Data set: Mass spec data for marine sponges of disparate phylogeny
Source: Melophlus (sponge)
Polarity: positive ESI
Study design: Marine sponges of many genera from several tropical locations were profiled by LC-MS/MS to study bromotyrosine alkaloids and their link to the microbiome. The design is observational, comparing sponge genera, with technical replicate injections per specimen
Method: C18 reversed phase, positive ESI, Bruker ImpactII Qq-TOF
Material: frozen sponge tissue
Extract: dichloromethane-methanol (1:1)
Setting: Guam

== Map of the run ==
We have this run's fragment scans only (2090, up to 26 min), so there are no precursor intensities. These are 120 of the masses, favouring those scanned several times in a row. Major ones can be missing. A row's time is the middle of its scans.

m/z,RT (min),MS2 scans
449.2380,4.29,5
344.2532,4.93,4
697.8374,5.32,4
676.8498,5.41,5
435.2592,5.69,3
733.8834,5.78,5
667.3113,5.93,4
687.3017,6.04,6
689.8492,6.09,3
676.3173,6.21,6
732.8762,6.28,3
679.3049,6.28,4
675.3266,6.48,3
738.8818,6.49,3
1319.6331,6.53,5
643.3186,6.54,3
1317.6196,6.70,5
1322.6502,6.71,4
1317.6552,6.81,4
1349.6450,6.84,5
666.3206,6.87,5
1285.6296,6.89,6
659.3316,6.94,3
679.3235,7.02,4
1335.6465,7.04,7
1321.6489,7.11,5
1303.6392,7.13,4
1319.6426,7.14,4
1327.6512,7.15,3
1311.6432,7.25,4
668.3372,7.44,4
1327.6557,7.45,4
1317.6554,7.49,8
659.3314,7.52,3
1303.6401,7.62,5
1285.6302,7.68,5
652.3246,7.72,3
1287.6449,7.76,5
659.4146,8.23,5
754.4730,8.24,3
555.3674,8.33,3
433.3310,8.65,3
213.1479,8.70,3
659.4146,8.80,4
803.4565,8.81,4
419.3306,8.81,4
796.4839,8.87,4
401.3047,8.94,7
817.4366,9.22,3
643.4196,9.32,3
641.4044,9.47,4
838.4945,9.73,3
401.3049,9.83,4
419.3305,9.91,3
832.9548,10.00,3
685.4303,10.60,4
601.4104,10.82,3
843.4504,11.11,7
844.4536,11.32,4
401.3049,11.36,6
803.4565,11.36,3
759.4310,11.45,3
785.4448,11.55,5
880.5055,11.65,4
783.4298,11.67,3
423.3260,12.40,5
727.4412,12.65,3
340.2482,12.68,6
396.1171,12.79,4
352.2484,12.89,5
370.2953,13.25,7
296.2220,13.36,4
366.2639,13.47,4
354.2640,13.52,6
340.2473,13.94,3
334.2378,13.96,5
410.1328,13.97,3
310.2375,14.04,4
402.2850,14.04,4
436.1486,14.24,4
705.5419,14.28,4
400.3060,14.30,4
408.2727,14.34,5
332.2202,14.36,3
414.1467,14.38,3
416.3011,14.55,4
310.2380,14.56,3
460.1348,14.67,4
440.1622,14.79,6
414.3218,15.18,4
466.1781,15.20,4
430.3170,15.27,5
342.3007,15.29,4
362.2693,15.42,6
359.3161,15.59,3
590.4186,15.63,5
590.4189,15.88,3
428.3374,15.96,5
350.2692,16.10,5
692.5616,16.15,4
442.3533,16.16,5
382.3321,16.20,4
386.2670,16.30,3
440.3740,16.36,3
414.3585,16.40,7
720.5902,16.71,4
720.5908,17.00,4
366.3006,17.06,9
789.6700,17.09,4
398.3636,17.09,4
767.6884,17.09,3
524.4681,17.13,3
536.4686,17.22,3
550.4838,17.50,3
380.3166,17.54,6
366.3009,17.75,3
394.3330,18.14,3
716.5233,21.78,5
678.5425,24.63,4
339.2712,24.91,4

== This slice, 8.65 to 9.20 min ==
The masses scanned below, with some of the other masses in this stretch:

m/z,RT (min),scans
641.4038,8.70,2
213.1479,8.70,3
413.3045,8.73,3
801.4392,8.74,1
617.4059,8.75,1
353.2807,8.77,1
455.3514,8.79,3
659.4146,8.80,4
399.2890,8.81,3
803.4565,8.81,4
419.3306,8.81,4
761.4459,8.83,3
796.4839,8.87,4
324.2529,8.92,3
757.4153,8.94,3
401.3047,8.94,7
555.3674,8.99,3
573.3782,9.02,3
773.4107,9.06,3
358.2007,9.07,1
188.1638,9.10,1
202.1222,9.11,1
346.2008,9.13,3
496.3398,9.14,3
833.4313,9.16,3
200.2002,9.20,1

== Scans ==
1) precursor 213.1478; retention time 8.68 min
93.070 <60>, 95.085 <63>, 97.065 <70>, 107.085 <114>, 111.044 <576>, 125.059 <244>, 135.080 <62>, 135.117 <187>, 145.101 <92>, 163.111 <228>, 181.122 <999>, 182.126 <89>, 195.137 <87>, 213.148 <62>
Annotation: Likely formula C12H20O3 ([M+H]+, ion C12H21O3+). (p = 0.96).
Chance of each structure for C12H20O3 [M+H]+:
- 3-hexylidene-4-methoxy-5-methyloxolan-2-one, CCCCCC=C1C(=O)OC(C)C1OC, p=6%
- 3-hexan-2-yl-4-(methoxymethyl)-2H-furan-5-one, CCCCC(C)C1=C(COC)C(=O)OC1, p=4%
- 5-methoxy-3,4-dimethyl-5-pentylfuran-2-one, CCCCCC1(OC)OC(=O)C(C)=C1C, p=4%
- something else, p=86%
Assigned peaks:
- m/z 93.070 C7H9+
- m/z 95.085 C7H11+
- m/z 97.065 C6H9O+
- m/z 107.085 C8H11+
- m/z 111.044 C6H7O2+
- m/z 125.059 C7H9O2+
- m/z 135.080 C9H11O+
- m/z 135.117 C10H15+
- m/z 145.101 C11H13+
- m/z 163.111 C11H15O+
- m/z 181.122 C11H17O2+
- m/z 195.137 C12H19O2+
- m/z 213.148 precursor

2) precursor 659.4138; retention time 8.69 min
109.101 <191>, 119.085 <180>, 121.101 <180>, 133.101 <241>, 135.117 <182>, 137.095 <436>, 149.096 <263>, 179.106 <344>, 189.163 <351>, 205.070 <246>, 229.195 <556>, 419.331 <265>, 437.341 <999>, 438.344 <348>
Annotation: Likely formula C38H58O9 ([M+H]+, ion C38H59O9+). (p = 0.85).
Assigned peaks:
- m/z 109.101 C8H13+
- m/z 119.085 C9H11+
- m/z 121.101 C9H13+
- m/z 133.101 C10H13+
- m/z 135.117 C10H15+
- m/z 137.095 C9H13O+
- m/z 149.096 C10H13O+
- m/z 179.106 C11H15O2+
- m/z 189.163 C14H21+
- m/z 205.070 C8H13O6+
- m/z 229.195 C17H25+
- m/z 419.331 C30H43O+
- m/z 437.341 C30H45O2+

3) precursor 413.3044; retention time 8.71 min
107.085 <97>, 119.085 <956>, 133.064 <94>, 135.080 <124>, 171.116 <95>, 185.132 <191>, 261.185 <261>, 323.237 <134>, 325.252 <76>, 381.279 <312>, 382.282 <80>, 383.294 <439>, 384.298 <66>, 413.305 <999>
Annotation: Likely formula C27H40O3 ([M+H]+, ion C27H41O3+). (p = 0.78).
Assigned peaks:
- m/z 107.085 C8H11+
- m/z 119.085 C9H11+
- m/z 133.064 C9H9O+
- m/z 135.080 C9H11O+
- m/z 171.116 C13H15+
- m/z 185.132 C14H17+
- m/z 261.185 C17H25O2+
- m/z 323.237 C23H31O+
- m/z 325.252 C23H33O+
- m/z 381.279 C26H37O2+
- m/z 383.294 C26H39O2+
- m/z 413.305 precursor

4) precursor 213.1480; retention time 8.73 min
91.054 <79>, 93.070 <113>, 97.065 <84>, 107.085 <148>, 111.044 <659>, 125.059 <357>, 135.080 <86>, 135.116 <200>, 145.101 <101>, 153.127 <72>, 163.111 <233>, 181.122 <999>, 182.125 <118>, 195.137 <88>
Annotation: Likely formula C12H20O3 ([M+H]+, ion C12H21O3+). (p = 0.96).
Chance of each structure for C12H20O3 [M+H]+:
- 3-hexylidene-4-methoxy-5-methyloxolan-2-one, CCCCCC=C1C(=O)OC(C)C1OC, p=6%
- 3-hexan-2-yl-4-(methoxymethyl)-2H-furan-5-one, CCCCC(C)C1=C(COC)C(=O)OC1, p=4%
- 5-methoxy-3,4-dimethyl-5-pentylfuran-2-one, CCCCCC1(OC)OC(=O)C(C)=C1C, p=4%
- something else, p=86%
Assigned peaks:
- m/z 91.054 C7H7+
- m/z 93.070 C7H9+
- m/z 97.065 C6H9O+
- m/z 107.085 C8H11+
- m/z 111.044 C6H7O2+
- m/z 125.059 C7H9O2+
- m/z 135.080 C9H11O+
- m/z 135.116 C10H15+
- m/z 145.101 C11H13+
- m/z 153.127 C10H17O+
- m/z 163.111 C11H15O+
- m/z 181.122 C11H17O2+
- m/z 195.137 C12H19O2+

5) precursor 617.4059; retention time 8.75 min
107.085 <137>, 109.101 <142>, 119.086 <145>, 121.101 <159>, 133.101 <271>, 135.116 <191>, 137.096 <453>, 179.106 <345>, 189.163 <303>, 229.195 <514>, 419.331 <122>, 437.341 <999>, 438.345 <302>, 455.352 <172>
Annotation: Best ion formula, uncertain: C36H57O8+. (p = 0.81).
Assigned peaks:
- m/z 107.085 C8H11+
- m/z 109.101 C8H13+
- m/z 119.086 C9H11+
- m/z 121.101 C9H13+
- m/z 133.101 C10H13+
- m/z 135.116 C10H15+
- m/z 137.096 C9H13O+
- m/z 179.106 C11H15O2+
- m/z 189.163 C14H21+
- m/z 229.195 C17H25+
- m/z 419.331 C30H43O+
- m/z 437.341 C30H45O2+
- m/z 455.352 C30H47O3+

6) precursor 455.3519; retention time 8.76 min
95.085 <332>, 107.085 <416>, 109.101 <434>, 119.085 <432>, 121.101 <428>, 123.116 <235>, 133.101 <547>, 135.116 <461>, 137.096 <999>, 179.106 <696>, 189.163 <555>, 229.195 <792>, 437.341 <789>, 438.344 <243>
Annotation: The ion is C30H47O3+. (p = 1.00).
Assigned peaks:
- m/z 95.085 C7H11+
- m/z 107.085 C8H11+
- m/z 109.101 C8H13+
- m/z 119.085 C9H11+
- m/z 121.101 C9H13+
- m/z 123.116 C9H15+
- m/z 133.101 C10H13+
- m/z 135.116 C10H15+
- m/z 137.096 C9H13O+
- m/z 179.106 C11H15O2+
- m/z 189.163 C14H21+
- m/z 229.195 C17H25+
- m/z 437.341 C30H45O2+

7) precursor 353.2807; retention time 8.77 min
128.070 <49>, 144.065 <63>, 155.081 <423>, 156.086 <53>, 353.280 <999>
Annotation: Best ion formula, uncertain: C20H37N2O3+. Possibly formed in the source. (p = 0.77).
Assigned peaks:
- m/z 128.070 C6H10NO2+
- m/z 144.065 C6H10NO3+
- m/z 155.081 C7H11N2O2+
- m/z 353.280 precursor

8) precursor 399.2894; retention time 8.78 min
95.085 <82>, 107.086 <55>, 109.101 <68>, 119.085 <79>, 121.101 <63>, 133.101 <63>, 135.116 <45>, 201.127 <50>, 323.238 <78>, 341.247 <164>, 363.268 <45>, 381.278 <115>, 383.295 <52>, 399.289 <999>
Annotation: The ion is C26H39O3+. (p = 1.00).
Assigned peaks:
- m/z 95.085 C7H11+
- m/z 107.086 C8H11+
- m/z 109.101 C8H13+
- m/z 119.085 C9H11+
- m/z 121.101 C9H13+
- m/z 133.101 C10H13+
- m/z 135.116 C10H15+
- m/z 201.127 C14H17O+
- m/z 323.238 C23H31O+
- m/z 341.247 C23H33O2+
- m/z 363.268 C26H35O+
- m/z 381.278 C26H37O2+
- m/z 399.289 precursor

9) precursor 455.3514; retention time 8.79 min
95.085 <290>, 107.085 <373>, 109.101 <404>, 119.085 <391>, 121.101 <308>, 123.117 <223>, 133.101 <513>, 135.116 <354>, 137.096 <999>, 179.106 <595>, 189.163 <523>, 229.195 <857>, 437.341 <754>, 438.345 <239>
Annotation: The ion is C30H47O3+. (p = 1.00). Likely class: Prenol lipids.
Assigned peaks:
- m/z 95.085 C7H11+
- m/z 107.085 C8H11+
- m/z 109.101 C8H13+
- m/z 119.085 C9H11+
- m/z 121.101 C9H13+
- m/z 123.117 C9H15+
- m/z 133.101 C10H13+
- m/z 135.116 C10H15+
- m/z 137.096 C9H13O+
- m/z 179.106 C11H15O2+
- m/z 189.163 C14H21+
- m/z 229.195 C17H25+
- m/z 437.341 C30H45O2+

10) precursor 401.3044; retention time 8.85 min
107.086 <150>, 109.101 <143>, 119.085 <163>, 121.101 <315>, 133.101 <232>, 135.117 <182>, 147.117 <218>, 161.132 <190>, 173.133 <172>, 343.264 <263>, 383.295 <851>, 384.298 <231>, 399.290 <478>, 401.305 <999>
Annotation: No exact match. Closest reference: 9-acetyl-17-hydroxy-10,14-dimethyl-20-oxahexacyclo[11.9.0.0<2,10>.0<4,9>.0<14, 19>.0<19,21>]docosane, CC(=O)C12CCCCC1CC1C3CC4OC45CC(O)CCC5(C)C3CCC12C ([M+H]+ 387.2894), shifted by +14.0157 (+CH2). (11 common, 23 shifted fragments) That gives C26H40O3 ([M+H]+). Treat the relationship as a lead only.
Assigned peaks:
- m/z 107.086 C8H11+
- m/z 109.101 C8H13+
- m/z 119.085 C9H11+
- m/z 121.101 C9H13+
- m/z 133.101 C10H13+
- m/z 135.117 C10H15+
- m/z 147.117 C11H15+
- m/z 161.132 C12H17+
- m/z 173.133 C13H17+
- m/z 383.295 C26H39O2+
- m/z 401.305 precursor

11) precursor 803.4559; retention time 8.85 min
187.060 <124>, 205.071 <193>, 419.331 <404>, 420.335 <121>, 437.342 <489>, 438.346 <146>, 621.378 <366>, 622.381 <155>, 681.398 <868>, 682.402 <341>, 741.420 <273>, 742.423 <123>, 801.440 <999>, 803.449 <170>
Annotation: Best ion formula, uncertain: C44H67O13+. (p = 0.68).
Assigned peaks:
- m/z 187.060 C8H11O5+
- m/z 205.071 C8H13O6+
- m/z 419.331 C30H43O+
- m/z 437.342 C30H45O2+
- m/z 681.398 C40H57O9+
- m/z 741.420 C42H61O11+
- m/z 803.449 precursor

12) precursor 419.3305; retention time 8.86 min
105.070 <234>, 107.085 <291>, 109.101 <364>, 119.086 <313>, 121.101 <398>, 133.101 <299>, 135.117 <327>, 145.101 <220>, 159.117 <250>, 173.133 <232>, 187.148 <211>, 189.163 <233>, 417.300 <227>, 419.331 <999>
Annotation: Best ion formula, uncertain: C30H43O+. Possibly formed in the source. (p = 0.76).
Assigned peaks:
- m/z 105.070 C8H9+
- m/z 107.085 C8H11+
- m/z 109.101 C8H13+
- m/z 119.086 C9H11+
- m/z 121.101 C9H13+
- m/z 133.101 C10H13+
- m/z 135.117 C10H15+
- m/z 145.101 C11H13+
- m/z 159.117 C12H15+
- m/z 173.133 C13H17+
- m/z 187.148 C14H19+
- m/z 189.163 C14H21+
- m/z 419.331 precursor

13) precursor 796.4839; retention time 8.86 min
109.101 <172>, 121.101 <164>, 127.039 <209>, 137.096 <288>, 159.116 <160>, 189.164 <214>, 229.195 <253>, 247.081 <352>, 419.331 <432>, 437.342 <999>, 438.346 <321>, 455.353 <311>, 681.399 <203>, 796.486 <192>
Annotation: Likely formula C42H66O13 ([M+NH4]+, ion C42H70NO13+). (p = 0.96). Likely class: Prenol lipids.
Assigned peaks:
- m/z 109.101 C8H13+
- m/z 121.101 C9H13+
- m/z 127.039 C6H7O3+
- m/z 137.096 C9H13O+
- m/z 159.116 C12H15+
- m/z 189.164 C14H21+
- m/z 229.195 C17H25+
- m/z 247.081 C10H15O7+
- m/z 419.331 C30H43O+
- m/z 455.353 C30H47O3+
- m/z 681.399 C40H57O9+
- m/z 796.486 precursor

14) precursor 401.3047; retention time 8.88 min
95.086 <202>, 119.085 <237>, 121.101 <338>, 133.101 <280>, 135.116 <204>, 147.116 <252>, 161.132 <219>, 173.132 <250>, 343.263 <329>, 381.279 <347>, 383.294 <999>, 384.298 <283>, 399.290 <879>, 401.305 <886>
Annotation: Level 3: related to the [M+H]+ ion of 9-acetyl-17-hydroxy-10,14-dimethyl-20-oxahexacyclo[11.9.0.0<2,10>.0<4,9>.0<14, 19>.0<19,21>]docosane, CC(=O)C12CCCCC1CC1C3CC4OC45CC(O)CCC5(C)C3CCC12C, with +CH2 (+14.0157 Da). 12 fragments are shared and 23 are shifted. So [M+H]+ of C26H40O3. Treat the relationship as a lead only.
Assigned peaks:
- m/z 95.086 C7H11+
- m/z 119.085 C9H11+
- m/z 121.101 C9H13+
- m/z 133.101 C10H13+
- m/z 135.116 C10H15+
- m/z 147.116 C11H15+
- m/z 161.132 C12H17+
- m/z 173.132 C13H17+
- m/z 383.294 C26H39O2+
- m/z 401.305 precursor

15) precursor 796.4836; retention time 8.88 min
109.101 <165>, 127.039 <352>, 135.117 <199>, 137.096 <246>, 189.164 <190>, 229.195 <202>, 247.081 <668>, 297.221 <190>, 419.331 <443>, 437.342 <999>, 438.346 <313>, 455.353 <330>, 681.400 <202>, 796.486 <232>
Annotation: Likely formula C42H66O13 ([M+NH4]+, ion C42H70NO13+). (p = 0.97). Likely class: Prenol lipids.
Assigned peaks:
- m/z 109.101 C8H13+
- m/z 127.039 C6H7O3+
- m/z 135.117 C10H15+
- m/z 137.096 C9H13O+
- m/z 189.164 C14H21+
- m/z 229.195 C17H25+
- m/z 247.081 C10H15O7+
- m/z 297.221 C21H29O+
- m/z 419.331 C30H43O+
- m/z 437.342 C30H45O2+
- m/z 455.353 C30H47O3+
- m/z 681.400 C40H57O9+
- m/z 796.486 precursor

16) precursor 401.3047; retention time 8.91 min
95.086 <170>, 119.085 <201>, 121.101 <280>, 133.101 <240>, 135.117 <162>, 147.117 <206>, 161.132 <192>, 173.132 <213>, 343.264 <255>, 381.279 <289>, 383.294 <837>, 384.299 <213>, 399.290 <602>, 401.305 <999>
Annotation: The ion is C26H41O3+. (p = 1.00).
Chance of each structure for C26H40O3 [M+H]+:
- Inecalcitol, CC(CC#CC(C)(C)O)C1CCC2C(=CC=C3CC(O)CC(O)C3)CCCC21C, p=16%
- CC(=O)CC(O)CC(C)C1CCC2C3=CC=C4CC(O)CCC4(C)C3CCC21C, p=9%
- CC(CCC(=O)O)C1CCC2C3=CC=C4C(C)(C)C(O)CCC4(C)C3CCC21C, p=5%
- CC=C1C(=O)C2C(CCC3(C)C(C(C)CCC(=O)O)CCC23)C2(C)CCCCC12, p=5%
- CC(=O)CC(C)C1CCC2(C)C3C(=O)CC45OCC3(CCC12C)C4CCCC5C (in silico), p=3%
- something else, p=62%
Assigned peaks:
- m/z 95.086 C7H11+
- m/z 119.085 C9H11+
- m/z 121.101 C9H13+
- m/z 133.101 C10H13+
- m/z 135.117 C10H15+
- m/z 147.117 C11H15+
- m/z 161.132 C12H17+
- m/z 173.132 C13H17+
- m/z 343.264 C23H35O2+
- m/z 383.294 C26H39O2+
- m/z 401.305 precursor

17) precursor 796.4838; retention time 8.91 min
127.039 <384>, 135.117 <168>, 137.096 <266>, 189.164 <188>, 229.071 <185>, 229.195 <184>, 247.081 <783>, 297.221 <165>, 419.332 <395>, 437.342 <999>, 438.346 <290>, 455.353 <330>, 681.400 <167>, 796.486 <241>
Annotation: Likely formula C42H66O13 ([M+NH4]+, ion C42H70NO13+). (p = 0.97).
Assigned peaks:
- m/z 127.039 C6H7O3+
- m/z 135.117 C10H15+
- m/z 137.096 C9H13O+
- m/z 189.164 C14H21+
- m/z 229.071 C10H13O6+
- m/z 229.195 C17H25+
- m/z 247.081 C10H15O7+
- m/z 297.221 C21H29O+
- m/z 419.332 C30H43O+
- m/z 455.353 C30H47O3+
- m/z 681.400 C40H57O9+
- m/z 796.486 precursor

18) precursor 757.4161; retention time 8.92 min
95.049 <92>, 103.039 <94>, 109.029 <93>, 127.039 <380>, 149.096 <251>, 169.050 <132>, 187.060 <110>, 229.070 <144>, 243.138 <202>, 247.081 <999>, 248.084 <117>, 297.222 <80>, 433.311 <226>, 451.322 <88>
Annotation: The ion is C42H61O12+. (p = 0.93).
Assigned peaks:
- m/z 95.049 C6H7O+
- m/z 103.039 C4H7O3+
- m/z 109.029 C6H5O2+
- m/z 127.039 C6H7O3+
- m/z 149.096 C10H13O+
- m/z 169.050 C8H9O4+
- m/z 187.060 C8H11O5+
- m/z 229.070 C10H13O6+
- m/z 243.138 C16H19O2+
- m/z 247.081 C10H15O7+
- m/z 297.222 C21H29O+
- m/z 433.311 C30H41O2+

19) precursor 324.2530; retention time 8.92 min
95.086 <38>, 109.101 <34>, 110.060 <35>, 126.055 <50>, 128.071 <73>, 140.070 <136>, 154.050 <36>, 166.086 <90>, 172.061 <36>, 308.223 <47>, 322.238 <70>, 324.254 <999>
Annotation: Likely formula C19H33NO3 ([M+H]+, ion C19H34NO3+). (p = 0.98). Likely class: Pyrrolidines.
Chance of each structure for C19H33NO3 [M+H]+:
- Melophlin O, CCC(C)CCCCCCCCC(O)=C1C(=O)C(C)N(C)C1=O, p=15%
- Melophlin N, CC(C)CCCCCCCCCC(O)=C1C(=O)C(C)N(C)C1=O, p=12%
- Melophlin C, CCCCCCCC(C)CCCC(O)=C1C(=O)C(C)N(C)C1=O, p=9%
- melophlin B, CCCCCCCCC(C)CCC(O)=C1C(=O)C(C)N(C)C1=O, p=6%
- something else, p=58%
Assigned peaks:
- m/z 95.086 C7H11+
- m/z 109.101 C8H13+
- m/z 110.060 C6H8NO+
- m/z 128.071 C6H10NO2+
- m/z 140.070 C7H10NO2+
- m/z 154.050 C7H8NO3+
- m/z 166.086 C9H12NO2+
- m/z 308.223 C18H30NO3+
- m/z 324.254 precursor

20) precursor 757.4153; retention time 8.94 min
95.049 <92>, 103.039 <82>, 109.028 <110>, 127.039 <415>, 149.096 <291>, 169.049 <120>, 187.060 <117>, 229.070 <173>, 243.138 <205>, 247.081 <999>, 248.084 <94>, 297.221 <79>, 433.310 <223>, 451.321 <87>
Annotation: The ion is C42H61O12+. (p = 0.93).
Assigned peaks:
- m/z 95.049 C6H7O+
- m/z 103.039 C4H7O3+
- m/z 109.028 C6H5O2+
- m/z 127.039 C6H7O3+
- m/z 149.096 C10H13O+
- m/z 169.049 C8H9O4+
- m/z 187.060 C8H11O5+
- m/z 229.070 C10H13O6+
- m/z 243.138 C16H19O2+
- m/z 247.081 C10H15O7+
- m/z 297.221 C21H29O+
- m/z 433.310 C30H41O2+

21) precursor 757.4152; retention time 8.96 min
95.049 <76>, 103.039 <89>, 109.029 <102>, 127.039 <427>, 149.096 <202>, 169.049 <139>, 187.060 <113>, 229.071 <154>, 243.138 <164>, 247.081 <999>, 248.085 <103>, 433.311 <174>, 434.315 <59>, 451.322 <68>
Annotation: The ion is C42H61O12+. (p = 0.93).
Assigned peaks:
- m/z 95.049 C6H7O+
- m/z 103.039 C4H7O3+
- m/z 109.029 C6H5O2+
- m/z 127.039 C6H7O3+
- m/z 149.096 C10H13O+
- m/z 169.049 C8H9O4+
- m/z 187.060 C8H11O5+
- m/z 229.071 C10H13O6+
- m/z 243.138 C16H19O2+
- m/z 247.081 C10H15O7+
- m/z 433.311 C30H41O2+

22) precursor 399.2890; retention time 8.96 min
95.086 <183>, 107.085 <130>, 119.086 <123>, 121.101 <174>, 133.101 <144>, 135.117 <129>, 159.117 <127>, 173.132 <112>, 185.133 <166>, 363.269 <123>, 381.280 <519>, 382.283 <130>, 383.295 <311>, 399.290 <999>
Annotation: The ion is C26H39O3+. (p = 1.00).
Assigned peaks:
- m/z 95.086 C7H11+
- m/z 107.085 C8H11+
- m/z 119.086 C9H11+
- m/z 121.101 C9H13+
- m/z 133.101 C10H13+
- m/z 135.117 C10H15+
- m/z 159.117 C12H15+
- m/z 173.132 C13H17+
- m/z 185.133 C14H17+
- m/z 363.269 C26H35O+
- m/z 381.280 C26H37O2+
- m/z 399.290 precursor

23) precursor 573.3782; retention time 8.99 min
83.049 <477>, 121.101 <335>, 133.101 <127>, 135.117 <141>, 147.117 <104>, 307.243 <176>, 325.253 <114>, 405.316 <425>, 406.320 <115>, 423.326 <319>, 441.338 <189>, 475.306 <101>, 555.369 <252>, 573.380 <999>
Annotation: Likely formula C34H52O7 ([M+H]+, ion C34H53O7+). (p = 0.95).
Assigned peaks:
- m/z 83.049 C5H7O+
- m/z 121.101 C9H13+
- m/z 133.101 C10H13+
- m/z 135.117 C10H15+
- m/z 147.117 C11H15+
- m/z 307.243 C23H31+
- m/z 325.253 C23H33O+
- m/z 405.316 C29H41O+
- m/z 441.338 C29H45O3+
- m/z 475.306 C28H43O6+
- m/z 555.369 C34H51O6+
- m/z 573.380 precursor

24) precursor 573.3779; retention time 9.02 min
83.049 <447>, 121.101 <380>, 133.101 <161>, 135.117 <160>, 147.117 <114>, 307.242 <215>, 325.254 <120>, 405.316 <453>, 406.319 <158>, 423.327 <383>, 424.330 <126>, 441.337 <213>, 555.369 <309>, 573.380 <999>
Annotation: Likely formula C34H52O7 ([M+H]+, ion C34H53O7+). (p = 0.95).
Assigned peaks:
- m/z 83.049 C5H7O+
- m/z 121.101 C9H13+
- m/z 133.101 C10H13+
- m/z 135.117 C10H15+
- m/z 147.117 C11H15+
- m/z 307.242 C23H31+
- m/z 325.254 C23H33O+
- m/z 405.316 C29H41O+
- m/z 441.337 C29H45O3+
- m/z 555.369 C34H51O6+
- m/z 573.380 precursor

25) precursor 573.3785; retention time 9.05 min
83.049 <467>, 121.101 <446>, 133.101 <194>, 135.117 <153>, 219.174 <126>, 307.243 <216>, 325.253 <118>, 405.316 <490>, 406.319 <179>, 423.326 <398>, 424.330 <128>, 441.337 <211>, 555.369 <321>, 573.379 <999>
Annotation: Likely formula C34H52O7 ([M+H]+, ion C34H53O7+). (p = 0.95).
Assigned peaks:
- m/z 83.049 C5H7O+
- m/z 121.101 C9H13+
- m/z 133.101 C10H13+
- m/z 135.117 C10H15+
- m/z 219.174 C15H23O+
- m/z 307.243 C23H31+
- m/z 325.253 C23H33O+
- m/z 405.316 C29H41O+
- m/z 423.326 C29H43O2+
- m/z 441.337 C29H45O3+
- m/z 555.369 C34H51O6+
- m/z 573.379 precursor

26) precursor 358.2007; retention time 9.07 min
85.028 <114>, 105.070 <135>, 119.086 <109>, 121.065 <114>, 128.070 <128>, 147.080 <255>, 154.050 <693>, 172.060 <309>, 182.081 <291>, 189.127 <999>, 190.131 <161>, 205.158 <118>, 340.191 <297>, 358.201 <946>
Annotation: The ion is C21H28NO4+. (p = 0.98).
Assigned peaks:
- m/z 85.028 C4H5O2+
- m/z 105.070 C8H9+
- m/z 119.086 C9H11+
- m/z 121.065 C8H9O+
- m/z 128.070 C6H10NO2+
- m/z 147.080 C10H11O+
- m/z 154.050 C7H8NO3+
- m/z 172.060 C7H10NO4+
- m/z 182.081 C9H12NO3+
- m/z 189.127 C13H17O+
- m/z 205.158 C14H21O+
- m/z 340.191 C21H26NO3+
- m/z 358.201 precursor

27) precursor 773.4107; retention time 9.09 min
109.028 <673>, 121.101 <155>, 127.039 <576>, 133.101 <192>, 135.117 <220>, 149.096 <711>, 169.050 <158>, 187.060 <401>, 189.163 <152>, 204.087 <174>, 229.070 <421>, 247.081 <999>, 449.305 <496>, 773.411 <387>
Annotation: Precursor loses C12H20O10 to 449.305. By mass alone: 133.101 C10H13+, 121.101 C9H13+.

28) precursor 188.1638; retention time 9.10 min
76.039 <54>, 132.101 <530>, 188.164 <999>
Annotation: Likely formula C10H21NO2 ([M+H]+, ion C10H22NO2+). (p = 0.95). Likely class: Carboxylic acids and derivatives.
Assigned peaks:
- m/z 76.039 C2H6NO2+
- m/z 132.101 C6H14NO2+
- m/z 188.164 precursor

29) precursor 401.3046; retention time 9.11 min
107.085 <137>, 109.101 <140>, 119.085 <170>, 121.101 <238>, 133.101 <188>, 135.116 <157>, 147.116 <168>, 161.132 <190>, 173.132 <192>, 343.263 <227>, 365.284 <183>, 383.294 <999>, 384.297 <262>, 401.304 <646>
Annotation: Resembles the [M+H]+ spectrum of 9-acetyl-17-hydroxy-10,14-dimethyl-20-oxahexacyclo[11.9.0.0<2,10>.0<4,9>.0<14, 19>.0<19,21>]docosane (CC(=O)C12CCCCC1CC1C3CC4OC45CC(O)CCC5(C)C3CCC12C, m/z 387.2894); the precursor differs by +CH2. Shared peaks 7, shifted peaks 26. Likely C26H40O3, observed as [M+H]+. The link is tentative.
Assigned peaks:
- m/z 107.085 C8H11+
- m/z 109.101 C8H13+
- m/z 119.085 C9H11+
- m/z 121.101 C9H13+
- m/z 133.101 C10H13+
- m/z 135.116 C10H15+
- m/z 147.116 C11H15+
- m/z 161.132 C12H17+
- m/z 173.132 C13H17+
- m/z 365.284 C26H37O+
- m/z 383.294 C26H39O2+
- m/z 401.304 precursor

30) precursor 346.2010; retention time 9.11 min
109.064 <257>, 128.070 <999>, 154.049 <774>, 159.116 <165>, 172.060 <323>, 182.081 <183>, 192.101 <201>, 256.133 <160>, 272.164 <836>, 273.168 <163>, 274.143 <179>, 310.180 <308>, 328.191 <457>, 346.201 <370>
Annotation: The ion is C20H28NO4+. (p = 1.00).
Assigned peaks:
- m/z 109.064 C7H9O+
- m/z 128.070 C6H10NO2+
- m/z 154.049 C7H8NO3+
- m/z 159.116 C12H15+
- m/z 172.060 C7H10NO4+
- m/z 182.081 C9H12NO3+
- m/z 192.101 C11H14NO2+
- m/z 256.133 C16H18NO2+
- m/z 272.164 C17H22NO2+
- m/z 274.143 C16H20NO3+
- m/z 310.180 C20H24NO2+
- m/z 328.191 C20H26NO3+
- m/z 346.201 precursor

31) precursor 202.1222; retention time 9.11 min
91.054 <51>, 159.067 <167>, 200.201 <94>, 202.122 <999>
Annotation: Likely formula C13H15NO ([M+H]+, ion C13H16NO+). (p = 0.71).
Chance of each structure for C13H15NO [M+H]+:
- 2-butyl-4-phenyl-1,3-oxazole, CCCCc1nc(-c2ccccc2)co1, p=5%
- 2-butyl-1H-quinolin-4-one, CCCCc1cc(=O)c2ccccc2[nH]1, p=4%
- 2-(2-methylpropyl)-1H-quinolin-4-one, CC(C)Cc1cc(=O)c2ccccc2[nH]1, p=4%
- 2-(2-methylpropyl)-5-phenyl-1,3-oxazole, CC(C)Cc1ncc(-c2ccccc2)o1, p=3%
- something else, p=84%
Assigned peaks:
- m/z 91.054 C7H7+
- m/z 202.122 precursor

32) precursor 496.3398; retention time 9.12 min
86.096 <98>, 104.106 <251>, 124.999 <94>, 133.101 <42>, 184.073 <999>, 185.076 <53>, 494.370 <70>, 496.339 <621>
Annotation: Fragments are those of a lysophosphatidylcholine. Mass fits LPC 16:0, C24H50NO7P, as [M+H]+.
Assigned peaks:
- m/z 86.096 C5H12N+
- m/z 104.106 C5H14NO+
- m/z 124.999 C2H6O4P+
- m/z 133.101 C10H13+
- m/z 184.073 C5H15NO4P+
- m/z 496.339 precursor

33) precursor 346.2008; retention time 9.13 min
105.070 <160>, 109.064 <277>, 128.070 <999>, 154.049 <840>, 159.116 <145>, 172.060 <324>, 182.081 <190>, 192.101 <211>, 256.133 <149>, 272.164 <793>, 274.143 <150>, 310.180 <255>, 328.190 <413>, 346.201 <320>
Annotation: The ion is C20H28NO4+. (p = 1.00).
Assigned peaks:
- m/z 105.070 C8H9+
- m/z 109.064 C7H9O+
- m/z 128.070 C6H10NO2+
- m/z 154.049 C7H8NO3+
- m/z 159.116 C12H15+
- m/z 172.060 C7H10NO4+
- m/z 182.081 C9H12NO3+
- m/z 192.101 C11H14NO2+
- m/z 256.133 C16H18NO2+
- m/z 272.164 C17H22NO2+
- m/z 274.143 C16H20NO3+
- m/z 310.180 C20H24NO2+
- m/z 328.190 C20H26NO3+
- m/z 346.201 precursor

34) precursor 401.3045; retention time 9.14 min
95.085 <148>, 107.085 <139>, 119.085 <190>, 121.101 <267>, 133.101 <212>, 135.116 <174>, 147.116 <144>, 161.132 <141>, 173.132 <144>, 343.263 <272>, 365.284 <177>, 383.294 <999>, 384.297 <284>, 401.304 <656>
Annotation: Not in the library, but it fragments like 9-acetyl-17-hydroxy-10,14-dimethyl-20-oxahexacyclo[11.9.0.0<2,10>.0<4,9>.0<14, 19>.0<19,21>]docosane (CC(=O)C12CCCCC1CC1C3CC4OC45CC(O)CCC5(C)C3CCC12C) offset by +14.0157 = +CH2. (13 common, 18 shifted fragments) So [M+H]+ of C26H40O3. Treat the relationship as a lead only.
Assigned peaks:
- m/z 95.085 C7H11+
- m/z 107.085 C8H11+
- m/z 119.085 C9H11+
- m/z 121.101 C9H13+
- m/z 133.101 C10H13+
- m/z 135.116 C10H15+
- m/z 147.116 C11H15+
- m/z 161.132 C12H17+
- m/z 173.132 C13H17+
- m/z 365.284 C26H37O+
- m/z 383.294 C26H39O2+
- m/z 401.304 precursor

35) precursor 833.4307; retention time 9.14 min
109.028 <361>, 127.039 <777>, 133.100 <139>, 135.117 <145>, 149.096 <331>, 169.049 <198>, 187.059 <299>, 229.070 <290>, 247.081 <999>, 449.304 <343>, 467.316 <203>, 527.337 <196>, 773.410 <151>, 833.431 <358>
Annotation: Likely formula C44H64O15 ([M+H]+, ion C44H65O15+). (p = 0.81).
Assigned peaks:
- m/z 109.028 C6H5O2+
- m/z 127.039 C6H7O3+
- m/z 133.100 C10H13+
- m/z 135.117 C10H15+
- m/z 149.096 C10H13O+
- m/z 169.049 C8H9O4+
- m/z 187.059 C8H11O5+
- m/z 229.070 C10H13O6+
- m/z 247.081 C10H15O7+
- m/z 449.304 C30H41O3+
- m/z 467.316 C30H43O4+
- m/z 773.410 C42H61O13+
- m/z 833.431 precursor

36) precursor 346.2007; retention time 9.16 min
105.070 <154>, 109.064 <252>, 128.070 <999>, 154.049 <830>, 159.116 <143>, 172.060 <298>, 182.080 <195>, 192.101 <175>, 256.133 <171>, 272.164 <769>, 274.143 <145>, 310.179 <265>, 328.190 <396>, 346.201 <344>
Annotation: The ion is C20H28NO4+. (p = 1.00).
Assigned peaks:
- m/z 105.070 C8H9+
- m/z 109.064 C7H9O+
- m/z 128.070 C6H10NO2+
- m/z 154.049 C7H8NO3+
- m/z 159.116 C12H15+
- m/z 172.060 C7H10NO4+
- m/z 182.080 C9H12NO3+
- m/z 192.101 C11H14NO2+
- m/z 256.133 C16H18NO2+
- m/z 272.164 C17H22NO2+
- m/z 274.143 C16H20NO3+
- m/z 310.179 C20H24NO2+
- m/z 328.190 C20H26NO3+
- m/z 346.201 precursor

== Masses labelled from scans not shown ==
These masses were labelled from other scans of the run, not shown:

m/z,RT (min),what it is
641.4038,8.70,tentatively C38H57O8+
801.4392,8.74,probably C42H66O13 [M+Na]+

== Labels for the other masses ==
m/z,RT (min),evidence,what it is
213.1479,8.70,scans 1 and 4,probably C12H20O3 [M+H]+
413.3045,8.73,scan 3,probably C27H40O3 [M+H]+
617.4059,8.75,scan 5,tentatively C36H57O8+
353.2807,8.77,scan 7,tentatively C20H37N2O3+
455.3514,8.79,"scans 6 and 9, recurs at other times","C30H47O3+ (perhaps background, or a peak's tail)"
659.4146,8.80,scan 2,probably C38H58O9 [M+H]+
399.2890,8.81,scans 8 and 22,C26H39O3+
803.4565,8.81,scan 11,tentatively C44H67O13+
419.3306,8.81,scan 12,tentatively C30H43O+
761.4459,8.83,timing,probably [M+H-H2O]+ of the molecule that gives 796.4839 (C42H66O13)
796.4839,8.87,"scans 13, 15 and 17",probably C42H66O13 [M+NH4]+
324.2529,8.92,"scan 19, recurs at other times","probably C19H33NO3 [M+H]+ (perhaps background, or a peak's tail)"
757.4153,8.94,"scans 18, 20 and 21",C42H61O12+
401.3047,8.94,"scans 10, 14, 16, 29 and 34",probably C26H40O3 [M+H]+
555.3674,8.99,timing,probably [M+H-H2O]+ of the molecule that gives 573.3782 (C34H52O7)
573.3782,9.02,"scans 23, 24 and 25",probably C34H52O7 [M+H]+
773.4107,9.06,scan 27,unassigned
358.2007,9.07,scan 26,C21H28NO4+
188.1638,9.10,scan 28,probably C10H21NO2 [M+H]+
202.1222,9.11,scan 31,probably C13H15NO [M+H]+
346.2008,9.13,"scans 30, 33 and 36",C20H28NO4+
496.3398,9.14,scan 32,"LPC 16:0, C24H50NO7P [M+H]+"
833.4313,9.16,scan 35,probably C44H64O15 [M+H]+
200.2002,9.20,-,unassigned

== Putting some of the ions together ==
- At 8.87 min, 2 masses probably come from one molecule, C42H66O13: 796.4839 [M+NH4]+ and 761.4459 [M+H-H2O]+.
- At 9.02 min, 2 masses probably come from one molecule, C34H52O7: 573.3782 [M+H]+ and 555.3674 [M+H-H2O]+.